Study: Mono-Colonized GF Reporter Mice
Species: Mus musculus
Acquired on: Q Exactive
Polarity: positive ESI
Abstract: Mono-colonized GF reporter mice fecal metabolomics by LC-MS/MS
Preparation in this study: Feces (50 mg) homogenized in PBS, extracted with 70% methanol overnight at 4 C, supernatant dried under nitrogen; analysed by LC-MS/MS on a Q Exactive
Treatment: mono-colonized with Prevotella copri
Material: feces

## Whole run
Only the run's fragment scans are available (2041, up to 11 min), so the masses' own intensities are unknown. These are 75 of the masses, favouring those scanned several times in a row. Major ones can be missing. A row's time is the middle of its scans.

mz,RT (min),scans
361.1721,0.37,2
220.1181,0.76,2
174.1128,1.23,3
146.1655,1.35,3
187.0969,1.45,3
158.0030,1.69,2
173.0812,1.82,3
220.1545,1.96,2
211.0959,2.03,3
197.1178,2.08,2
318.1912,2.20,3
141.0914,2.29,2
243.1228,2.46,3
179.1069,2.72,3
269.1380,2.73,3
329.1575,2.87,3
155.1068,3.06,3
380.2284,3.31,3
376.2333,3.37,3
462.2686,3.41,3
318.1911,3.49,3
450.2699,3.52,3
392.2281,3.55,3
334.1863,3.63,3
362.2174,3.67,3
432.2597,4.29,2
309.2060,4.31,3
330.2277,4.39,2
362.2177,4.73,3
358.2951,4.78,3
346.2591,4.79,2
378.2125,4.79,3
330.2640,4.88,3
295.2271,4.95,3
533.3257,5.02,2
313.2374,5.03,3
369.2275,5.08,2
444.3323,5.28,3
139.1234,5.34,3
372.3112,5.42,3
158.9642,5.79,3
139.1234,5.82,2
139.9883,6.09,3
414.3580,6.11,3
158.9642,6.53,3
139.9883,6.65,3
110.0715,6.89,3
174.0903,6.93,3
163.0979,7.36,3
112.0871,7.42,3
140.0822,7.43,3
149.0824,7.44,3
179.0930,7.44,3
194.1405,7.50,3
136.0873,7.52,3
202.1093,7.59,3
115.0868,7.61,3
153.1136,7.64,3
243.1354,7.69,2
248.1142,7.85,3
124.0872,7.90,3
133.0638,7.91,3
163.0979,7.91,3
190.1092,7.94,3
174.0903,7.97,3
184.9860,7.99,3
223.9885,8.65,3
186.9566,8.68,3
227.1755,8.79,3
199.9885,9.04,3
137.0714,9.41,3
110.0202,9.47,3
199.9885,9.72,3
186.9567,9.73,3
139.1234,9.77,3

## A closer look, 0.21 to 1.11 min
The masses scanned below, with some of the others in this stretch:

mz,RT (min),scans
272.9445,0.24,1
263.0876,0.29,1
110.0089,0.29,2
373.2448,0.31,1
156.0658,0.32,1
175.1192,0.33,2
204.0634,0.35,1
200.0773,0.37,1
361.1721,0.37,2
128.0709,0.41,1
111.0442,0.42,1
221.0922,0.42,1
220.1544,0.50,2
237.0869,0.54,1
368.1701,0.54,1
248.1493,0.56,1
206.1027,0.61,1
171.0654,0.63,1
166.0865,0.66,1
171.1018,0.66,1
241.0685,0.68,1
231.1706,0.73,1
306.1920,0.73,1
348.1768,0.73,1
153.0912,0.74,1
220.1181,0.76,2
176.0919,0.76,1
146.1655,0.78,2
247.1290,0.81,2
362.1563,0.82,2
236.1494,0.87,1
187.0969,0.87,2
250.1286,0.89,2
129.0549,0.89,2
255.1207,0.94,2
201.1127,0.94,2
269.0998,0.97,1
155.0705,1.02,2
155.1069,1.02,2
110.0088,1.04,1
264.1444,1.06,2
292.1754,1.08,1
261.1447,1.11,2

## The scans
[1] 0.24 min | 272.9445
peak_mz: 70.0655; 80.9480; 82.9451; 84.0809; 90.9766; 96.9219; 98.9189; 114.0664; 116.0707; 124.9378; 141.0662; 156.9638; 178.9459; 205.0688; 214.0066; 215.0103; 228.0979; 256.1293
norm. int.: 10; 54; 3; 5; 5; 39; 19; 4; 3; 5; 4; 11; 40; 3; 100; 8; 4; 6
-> Reads as inorganic or metal-containing ion. This scan alone may not settle the call. Confidence 0.78.

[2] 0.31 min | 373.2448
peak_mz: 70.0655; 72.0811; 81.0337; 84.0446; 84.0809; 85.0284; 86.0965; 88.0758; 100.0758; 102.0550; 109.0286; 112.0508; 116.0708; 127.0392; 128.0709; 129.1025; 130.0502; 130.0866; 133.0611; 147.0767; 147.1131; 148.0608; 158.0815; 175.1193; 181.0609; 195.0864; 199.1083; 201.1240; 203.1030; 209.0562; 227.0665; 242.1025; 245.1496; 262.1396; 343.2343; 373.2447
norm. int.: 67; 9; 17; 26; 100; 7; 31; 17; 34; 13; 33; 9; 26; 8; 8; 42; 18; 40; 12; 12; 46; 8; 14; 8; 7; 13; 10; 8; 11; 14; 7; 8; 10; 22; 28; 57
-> Tentative composition C17H33N4O5+. This scan alone may not settle the call. Confidence 0.86.
Annotated peaks: 373.2447 = precursor | 343.2343 = C16H31N4O4+ | 262.1396 = C10H20N3O5+ | 245.1496 = C11H21N2O4+ | 242.1025 = C11H16NO5+ | 203.1030 = C8H15N2O4+ | 201.1240 = C9H17N2O3+ | 199.1083 = C9H15N2O3+ | 181.0609 = C8H9N2O3+ | 175.1193 = C6H15N4O2+ | 158.0815 = C7H12NO3+ | 148.0608 = C5H10NO4+ | 147.1131 = C6H15N2O2+ | 147.0767 = C5H11N2O3+ | 133.0611 = C4H9N2O3+ | 130.0866 = C6H12NO2+ | 130.0502 = C5H8NO3+ | 129.1025 = C6H13N2O+ | 128.0709 = C6H10NO2+ | 127.0392 = C6H7O3+ | 116.0708 = C5H10NO2+ | 112.0508 = C4H6N3O+ | 109.0286 = C6H5O2+ | 102.0550 = C4H8NO2+ | 100.0758 = C5H10NO+ | 88.0758 = C4H10NO+ | 86.0965 = C5H12N+ | 85.0284 = C4H5O2+ | 84.0809 = C5H10N+ | 84.0446 = C4H6NO+ | 81.0337 = C5H5O+ | 72.0811 = C4H10N+ | 70.0655 = C4H8N+

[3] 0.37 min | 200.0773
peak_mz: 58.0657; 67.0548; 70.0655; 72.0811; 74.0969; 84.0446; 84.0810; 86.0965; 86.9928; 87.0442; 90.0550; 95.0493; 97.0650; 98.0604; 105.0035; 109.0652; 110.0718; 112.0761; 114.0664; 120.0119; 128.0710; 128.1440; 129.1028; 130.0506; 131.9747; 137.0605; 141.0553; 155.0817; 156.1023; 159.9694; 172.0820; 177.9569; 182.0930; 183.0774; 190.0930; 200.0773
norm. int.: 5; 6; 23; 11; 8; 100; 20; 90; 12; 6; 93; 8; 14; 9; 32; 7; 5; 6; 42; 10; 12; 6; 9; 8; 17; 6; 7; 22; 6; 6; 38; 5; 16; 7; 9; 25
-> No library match. Candidate ion formulas, none certain: C5H14NO7+, score 0.11. Mass differences fit CO to 172.0820. Low-mass fragments fit 129.1028 C6H13N2O+, 114.0664 C4H8N3O+, 90.0550 C3H8NO2+.

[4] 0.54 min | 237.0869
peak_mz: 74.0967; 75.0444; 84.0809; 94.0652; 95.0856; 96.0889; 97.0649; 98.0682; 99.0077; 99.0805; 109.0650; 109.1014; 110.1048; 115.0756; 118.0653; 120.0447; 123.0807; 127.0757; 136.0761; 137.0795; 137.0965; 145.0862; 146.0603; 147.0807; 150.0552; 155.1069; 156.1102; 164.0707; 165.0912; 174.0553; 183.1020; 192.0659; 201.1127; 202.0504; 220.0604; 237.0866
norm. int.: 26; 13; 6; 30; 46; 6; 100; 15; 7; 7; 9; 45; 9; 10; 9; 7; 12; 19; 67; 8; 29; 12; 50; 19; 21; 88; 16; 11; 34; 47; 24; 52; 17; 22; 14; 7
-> Likely Formylkynurenine, NC(CC(=O)c1ccccc1NC=O)C(=O)O or a close isomer (C11H12N2O4, [M+H]+). Confidence 0.78.
Annotated peaks: 237.0866 = precursor | 220.0604 = C11H10NO4+ | 202.0504 = C11H8NO3+ | 192.0659 = C10H10NO3+ | 174.0553 = C10H8NO2+ | 165.0912 = C10H13O2+ | 164.0707 = C9H10NO2+ | 150.0552 = C8H8NO2+ | 147.0807 = C10H11O+ | 146.0603 = C9H8NO+ | 136.0761 = C8H10NO+ | 127.0757 = C7H11O2+ | 120.0447 = C7H6NO+ | 118.0653 = C8H8N+ | 109.1014 = C8H13+ | 109.0650 = C7H9O+ | 99.0077 = C4H3O3+ | 97.0649 = C6H9O+ | 95.0856 = C7H11+ | 94.0652 = C6H8N+ | 84.0809 = C5H10N+ | 75.0444 = C3H7O2+
Chance of each structure for C11H12N2O4 [M+H]+: Formylkynurenine, NC(CC(=O)c1ccccc1NC=O)C(=O)O (0.49) | 4-(2-aminophenyl)-2-formamido-4-oxobutanoic acid, Nc1ccccc1C(=O)CC(NC=O)C(=O)O (0.15) | not listed (0.36)

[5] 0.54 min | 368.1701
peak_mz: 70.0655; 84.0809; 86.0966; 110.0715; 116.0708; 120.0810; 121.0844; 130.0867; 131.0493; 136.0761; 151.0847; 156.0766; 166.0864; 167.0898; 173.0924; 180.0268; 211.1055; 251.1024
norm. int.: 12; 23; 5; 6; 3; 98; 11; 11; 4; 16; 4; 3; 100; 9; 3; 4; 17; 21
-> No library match. Candidate ion formulas, none certain: C18H26NO7+, score 0.52. Low-mass fragments fit 136.0761 C8H10NO+, 130.0867 C6H12NO2+, 120.0810 C8H10N+, 86.0966 C5H12N+, 84.0809 C5H10N+, 70.0655 C4H8N+.

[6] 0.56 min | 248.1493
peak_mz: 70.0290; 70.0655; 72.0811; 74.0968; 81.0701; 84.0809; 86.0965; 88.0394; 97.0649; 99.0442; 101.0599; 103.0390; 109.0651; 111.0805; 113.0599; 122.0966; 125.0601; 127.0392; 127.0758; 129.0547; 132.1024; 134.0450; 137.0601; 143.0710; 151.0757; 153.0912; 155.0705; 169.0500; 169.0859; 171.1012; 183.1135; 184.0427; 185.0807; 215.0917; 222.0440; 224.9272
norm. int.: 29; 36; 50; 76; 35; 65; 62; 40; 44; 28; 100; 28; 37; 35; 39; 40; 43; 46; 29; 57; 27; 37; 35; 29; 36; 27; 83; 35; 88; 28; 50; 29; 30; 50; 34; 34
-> Tentative composition C11H22NO5+. This scan alone may not settle the call. Confidence 0.81.
Annotated peaks: 185.0807 = C9H13O4+ | 171.1012 = C9H15O3+ | 169.0859 = C9H13O3+ | 155.0705 = C8H11O3+ | 153.0912 = C9H13O2+ | 151.0757 = C9H11O2+ | 143.0710 = C7H11O3+ | 137.0601 = C8H9O2+ | 134.0450 = C4H8NO4+ | 132.1024 = C6H14NO2+ | 129.0547 = C6H9O3+ | 127.0758 = C7H11O2+ | 127.0392 = C6H7O3+ | 125.0601 = C7H9O2+ | 122.0966 = C8H12N+ | 113.0599 = C6H9O2+ | 111.0805 = C7H11O+ | 109.0651 = C7H9O+ | 103.0390 = C4H7O3+ | 101.0599 = C5H9O2+ | 99.0442 = C5H7O2+ | 97.0649 = C6H9O+ | 88.0394 = C3H6NO2+ | 86.0965 = C5H12N+ | 84.0809 = C5H10N+ | 81.0701 = C6H9+ | 74.0968 = C4H12N+ | 72.0811 = C4H10N+ | 70.0655 = C4H8N+ | 70.0290 = C3H4NO+

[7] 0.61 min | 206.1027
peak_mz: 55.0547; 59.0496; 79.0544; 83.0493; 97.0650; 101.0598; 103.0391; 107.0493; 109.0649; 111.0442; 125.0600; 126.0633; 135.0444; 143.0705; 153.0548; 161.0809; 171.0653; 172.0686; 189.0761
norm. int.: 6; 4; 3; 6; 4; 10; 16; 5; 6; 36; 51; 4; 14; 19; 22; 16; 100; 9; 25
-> Ion C8H16NO5+, likely [M+NH4]+ of C8H12O5; structure open. Confidence 0.98.
Annotated peaks: 189.0761 = C8H13O5+ | 171.0653 = C8H11O4+ | 161.0809 = C7H13O4+ | 153.0548 = C8H9O3+ | 143.0705 = C7H11O3+ | 135.0444 = C8H7O2+ | 125.0600 = C7H9O2+ | 111.0442 = C6H7O2+ | 109.0649 = C7H9O+ | 107.0493 = C7H7O+ | 103.0391 = C4H7O3+ | 101.0598 = C5H9O2+ | 97.0650 = C6H9O+ | 83.0493 = C5H7O+ | 55.0547 = C4H7+

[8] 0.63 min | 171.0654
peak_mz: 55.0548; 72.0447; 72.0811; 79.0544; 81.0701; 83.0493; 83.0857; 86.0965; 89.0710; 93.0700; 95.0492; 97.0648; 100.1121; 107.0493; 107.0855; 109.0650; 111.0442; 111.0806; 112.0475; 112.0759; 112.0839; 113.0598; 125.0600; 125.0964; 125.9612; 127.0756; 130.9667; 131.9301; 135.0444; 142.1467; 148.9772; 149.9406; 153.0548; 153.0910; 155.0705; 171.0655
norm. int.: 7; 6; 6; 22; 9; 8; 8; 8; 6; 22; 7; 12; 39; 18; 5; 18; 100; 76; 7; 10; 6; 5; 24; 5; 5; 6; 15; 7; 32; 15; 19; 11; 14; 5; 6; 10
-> Appears at about the same time as scan 7, and the two masses fit one molecule, C8H12O5, as [M+NH4]+ there and [M+H-H2O]+ here. So this ion is probably C8H11O4+.
Annotated peaks: 171.0655 = precursor | 153.0548 = C8H9O3+ | 135.0444 = C8H7O2+ | 127.0756 = C7H11O2+ | 125.0600 = C7H9O2+ | 113.0598 = C6H9O2+ | 111.0442 = C6H7O2+ | 109.0650 = C7H9O+ | 107.0493 = C7H7O+ | 97.0648 = C6H9O+ | 95.0492 = C6H7O+ | 93.0700 = C7H9+ | 83.0857 = C6H11+ | 83.0493 = C5H7O+ | 81.0701 = C6H9+ | 79.0544 = C6H7+ | 55.0548 = C4H7+

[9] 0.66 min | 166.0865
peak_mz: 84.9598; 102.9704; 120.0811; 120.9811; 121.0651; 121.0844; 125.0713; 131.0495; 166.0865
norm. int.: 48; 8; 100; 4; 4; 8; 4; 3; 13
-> Composition C9H12NO2+; not identified further. Confidence 1.00.
Annotated peaks: 166.0865 = precursor | 121.0651 = C8H9O+ | 120.0811 = C8H10N+

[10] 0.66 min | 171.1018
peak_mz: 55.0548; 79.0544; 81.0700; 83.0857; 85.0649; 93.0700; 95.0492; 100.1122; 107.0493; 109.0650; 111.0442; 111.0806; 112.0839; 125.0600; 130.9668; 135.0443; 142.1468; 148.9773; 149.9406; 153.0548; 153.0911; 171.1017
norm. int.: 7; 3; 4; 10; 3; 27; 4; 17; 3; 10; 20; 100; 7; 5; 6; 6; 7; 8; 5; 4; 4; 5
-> Ion C9H15O3+, likely [M+H]+ of C9H14O3; structure open. Confidence 0.93.
Annotated peaks: 171.1017 = precursor | 125.0600 = C7H9O2+ | 111.0806 = C7H11O+ | 111.0442 = C6H7O2+ | 109.0650 = C7H9O+ | 93.0700 = C7H9+ | 83.0857 = C6H11+ | 55.0548 = C4H7+

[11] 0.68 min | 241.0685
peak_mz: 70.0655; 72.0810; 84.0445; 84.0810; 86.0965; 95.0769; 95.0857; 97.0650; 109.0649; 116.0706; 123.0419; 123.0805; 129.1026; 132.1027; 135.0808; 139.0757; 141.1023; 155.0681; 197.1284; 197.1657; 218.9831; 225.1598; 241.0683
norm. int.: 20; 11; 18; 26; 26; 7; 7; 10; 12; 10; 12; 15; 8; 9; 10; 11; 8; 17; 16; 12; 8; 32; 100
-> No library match. No formula scored well. Mass differences fit C3H2O3 to 155.0681. Low-mass fragments fit 139.0757 C8H11O2+, 109.0649 C7H9O+, 97.0650 C6H9O+, 84.0445 C4H6NO+, 70.0655 C4H8N+.

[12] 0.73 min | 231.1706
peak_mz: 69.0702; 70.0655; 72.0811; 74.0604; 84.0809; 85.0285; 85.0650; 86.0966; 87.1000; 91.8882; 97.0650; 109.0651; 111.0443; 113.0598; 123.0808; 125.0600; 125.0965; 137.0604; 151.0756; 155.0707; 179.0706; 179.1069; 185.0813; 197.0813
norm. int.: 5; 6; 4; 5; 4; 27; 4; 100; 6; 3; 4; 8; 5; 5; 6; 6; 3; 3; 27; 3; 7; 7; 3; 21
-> Ion C11H23N2O3+, likely [M+H]+ of C11H22N2O3; structure open. Confidence 0.85.
Annotated peaks: 125.0600 = C7H9O2+ | 113.0598 = C6H9O2+ | 111.0443 = C6H7O2+ | 109.0651 = C7H9O+ | 97.0650 = C6H9O+ | 86.0966 = C5H12N+ | 85.0285 = C4H5O2+ | 74.0604 = C3H8NO+ | 70.0655 = C4H8N+ | 69.0702 = C5H9+

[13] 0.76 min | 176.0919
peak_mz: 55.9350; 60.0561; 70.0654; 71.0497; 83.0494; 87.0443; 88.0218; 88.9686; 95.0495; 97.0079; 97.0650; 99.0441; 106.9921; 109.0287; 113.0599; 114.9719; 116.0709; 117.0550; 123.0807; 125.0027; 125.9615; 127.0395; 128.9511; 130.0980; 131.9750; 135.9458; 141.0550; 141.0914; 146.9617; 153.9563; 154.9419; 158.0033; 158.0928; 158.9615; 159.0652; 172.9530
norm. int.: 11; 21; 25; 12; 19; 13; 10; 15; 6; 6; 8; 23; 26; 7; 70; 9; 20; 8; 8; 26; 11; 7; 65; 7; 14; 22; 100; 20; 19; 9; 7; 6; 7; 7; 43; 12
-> Composition C7H14NO4+; not identified further. Confidence 0.94.
Annotated peaks: 159.0652 = C7H11O4+ | 141.0550 = C7H9O3+ | 127.0395 = C6H7O3+ | 117.0550 = C5H9O3+ | 113.0599 = C6H9O2+ | 109.0287 = C6H5O2+ | 99.0441 = C5H7O2+ | 97.0650 = C6H9O+ | 95.0495 = C6H7O+ | 87.0443 = C4H7O2+ | 83.0494 = C5H7O+ | 71.0497 = C4H7O+

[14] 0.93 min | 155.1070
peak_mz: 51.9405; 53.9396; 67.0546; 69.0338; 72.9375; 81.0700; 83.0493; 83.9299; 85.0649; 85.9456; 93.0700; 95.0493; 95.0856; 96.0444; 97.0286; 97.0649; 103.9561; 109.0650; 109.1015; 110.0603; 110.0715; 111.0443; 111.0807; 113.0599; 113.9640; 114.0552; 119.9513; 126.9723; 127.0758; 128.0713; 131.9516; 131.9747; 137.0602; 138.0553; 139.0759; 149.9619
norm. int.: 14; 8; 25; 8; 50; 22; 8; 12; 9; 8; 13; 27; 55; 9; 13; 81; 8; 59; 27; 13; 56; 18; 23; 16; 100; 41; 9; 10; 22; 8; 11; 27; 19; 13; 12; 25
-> Ion C9H15O2+, likely [M+H]+ of C9H14O2; structure open. Confidence 0.94.
Annotated peaks: 139.0759 = C8H11O2+ | 127.0758 = C7H11O2+ | 113.0599 = C6H9O2+ | 111.0807 = C7H11O+ | 111.0443 = C6H7O2+ | 109.1015 = C8H13+ | 109.0650 = C7H9O+ | 97.0649 = C6H9O+ | 97.0286 = C5H5O2+ | 95.0856 = C7H11+ | 95.0493 = C6H7O+ | 93.0700 = C7H9+ | 85.0649 = C5H9O+ | 83.0493 = C5H7O+ | 81.0700 = C6H9+ | 69.0338 = C4H5O+ | 67.0546 = C5H7+

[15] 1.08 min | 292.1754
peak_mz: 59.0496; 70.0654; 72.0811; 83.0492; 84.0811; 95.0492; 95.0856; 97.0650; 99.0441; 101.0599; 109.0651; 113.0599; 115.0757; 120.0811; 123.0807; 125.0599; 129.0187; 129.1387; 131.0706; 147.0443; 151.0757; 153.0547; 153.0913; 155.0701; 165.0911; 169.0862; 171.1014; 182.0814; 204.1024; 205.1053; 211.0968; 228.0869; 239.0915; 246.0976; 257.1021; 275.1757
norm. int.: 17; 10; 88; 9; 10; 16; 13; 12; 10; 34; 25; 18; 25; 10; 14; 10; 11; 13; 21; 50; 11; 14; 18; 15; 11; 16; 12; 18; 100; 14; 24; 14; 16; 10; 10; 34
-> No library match. No formula scored well. Low-mass fragments fit 131.0706 C6H11O3+, 129.1387 C7H17N2+, 115.0757 C6H11O2+, 113.0599 C6H9O2+, 101.0599 C5H9O2+, 99.0441 C5H7O2+, 97.0650 C6H9O+, 95.0856 C7H11+, 84.0811 C5H10N+, 83.0492 C5H7O+, 72.0811 C4H10N+, 70.0654 C4H8N+, 59.0496 C3H7O+.

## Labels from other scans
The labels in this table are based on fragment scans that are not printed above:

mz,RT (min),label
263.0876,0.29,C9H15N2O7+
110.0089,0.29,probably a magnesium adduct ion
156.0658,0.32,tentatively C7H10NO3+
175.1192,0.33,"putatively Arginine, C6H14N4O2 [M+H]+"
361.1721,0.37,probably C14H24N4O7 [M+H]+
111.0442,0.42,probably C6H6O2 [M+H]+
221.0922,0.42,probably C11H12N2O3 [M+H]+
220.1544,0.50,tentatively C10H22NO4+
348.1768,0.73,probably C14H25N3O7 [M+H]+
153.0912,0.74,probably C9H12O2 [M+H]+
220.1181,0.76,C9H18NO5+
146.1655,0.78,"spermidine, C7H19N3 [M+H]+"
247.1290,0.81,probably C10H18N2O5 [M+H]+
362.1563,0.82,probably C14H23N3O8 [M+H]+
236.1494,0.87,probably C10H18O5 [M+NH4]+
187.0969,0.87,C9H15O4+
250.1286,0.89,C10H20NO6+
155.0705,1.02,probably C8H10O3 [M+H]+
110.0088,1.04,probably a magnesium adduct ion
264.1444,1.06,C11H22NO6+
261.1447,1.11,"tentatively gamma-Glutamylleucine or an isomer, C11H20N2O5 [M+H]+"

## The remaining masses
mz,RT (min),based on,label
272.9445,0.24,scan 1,probably an inorganic or metal-containing ion
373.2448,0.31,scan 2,tentatively C17H33N4O5+
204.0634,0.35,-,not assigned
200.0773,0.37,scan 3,not assigned
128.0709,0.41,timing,probably [M+NH4]+ of the molecule that gives 111.0442 (C6H6O2)
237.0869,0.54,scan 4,"likely Formylkynurenine or an isomer, C11H12N2O4 [M+H]+"
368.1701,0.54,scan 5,not assigned
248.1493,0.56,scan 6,tentatively C11H22NO5+
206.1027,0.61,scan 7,probably C8H12O5 [M+NH4]+
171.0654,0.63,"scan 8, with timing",probably [M+H-H2O]+ of the molecule that gives 206.1027 (C8H12O5)
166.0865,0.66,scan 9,C9H12NO2+
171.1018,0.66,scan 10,probably C9H14O3 [M+H]+
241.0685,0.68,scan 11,not assigned
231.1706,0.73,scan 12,probably C11H22N2O3 [M+H]+
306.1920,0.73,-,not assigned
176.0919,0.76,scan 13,C7H14NO4+
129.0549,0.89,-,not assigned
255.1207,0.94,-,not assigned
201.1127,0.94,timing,probably [M+H-H2O]+ of the molecule that gives 236.1494 (C10H18O5)
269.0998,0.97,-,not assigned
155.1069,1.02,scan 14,probably C9H14O2 [M+H]+
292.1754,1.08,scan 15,not assigned

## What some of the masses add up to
- At 0.42 min, 2 masses probably come from one molecule, C6H6O2: 111.0442 [M+H]+ and 128.0709 [M+NH4]+.
- At 0.61 min, 2 masses probably come from one molecule, C8H12O5: 206.1027 [M+NH4]+ and 171.0654 [M+H-H2O]+.
- At 0.87 min, 2 masses probably come from one molecule, C10H18O5: 236.1494 [M+NH4]+ and 201.1127 [M+H-H2O]+.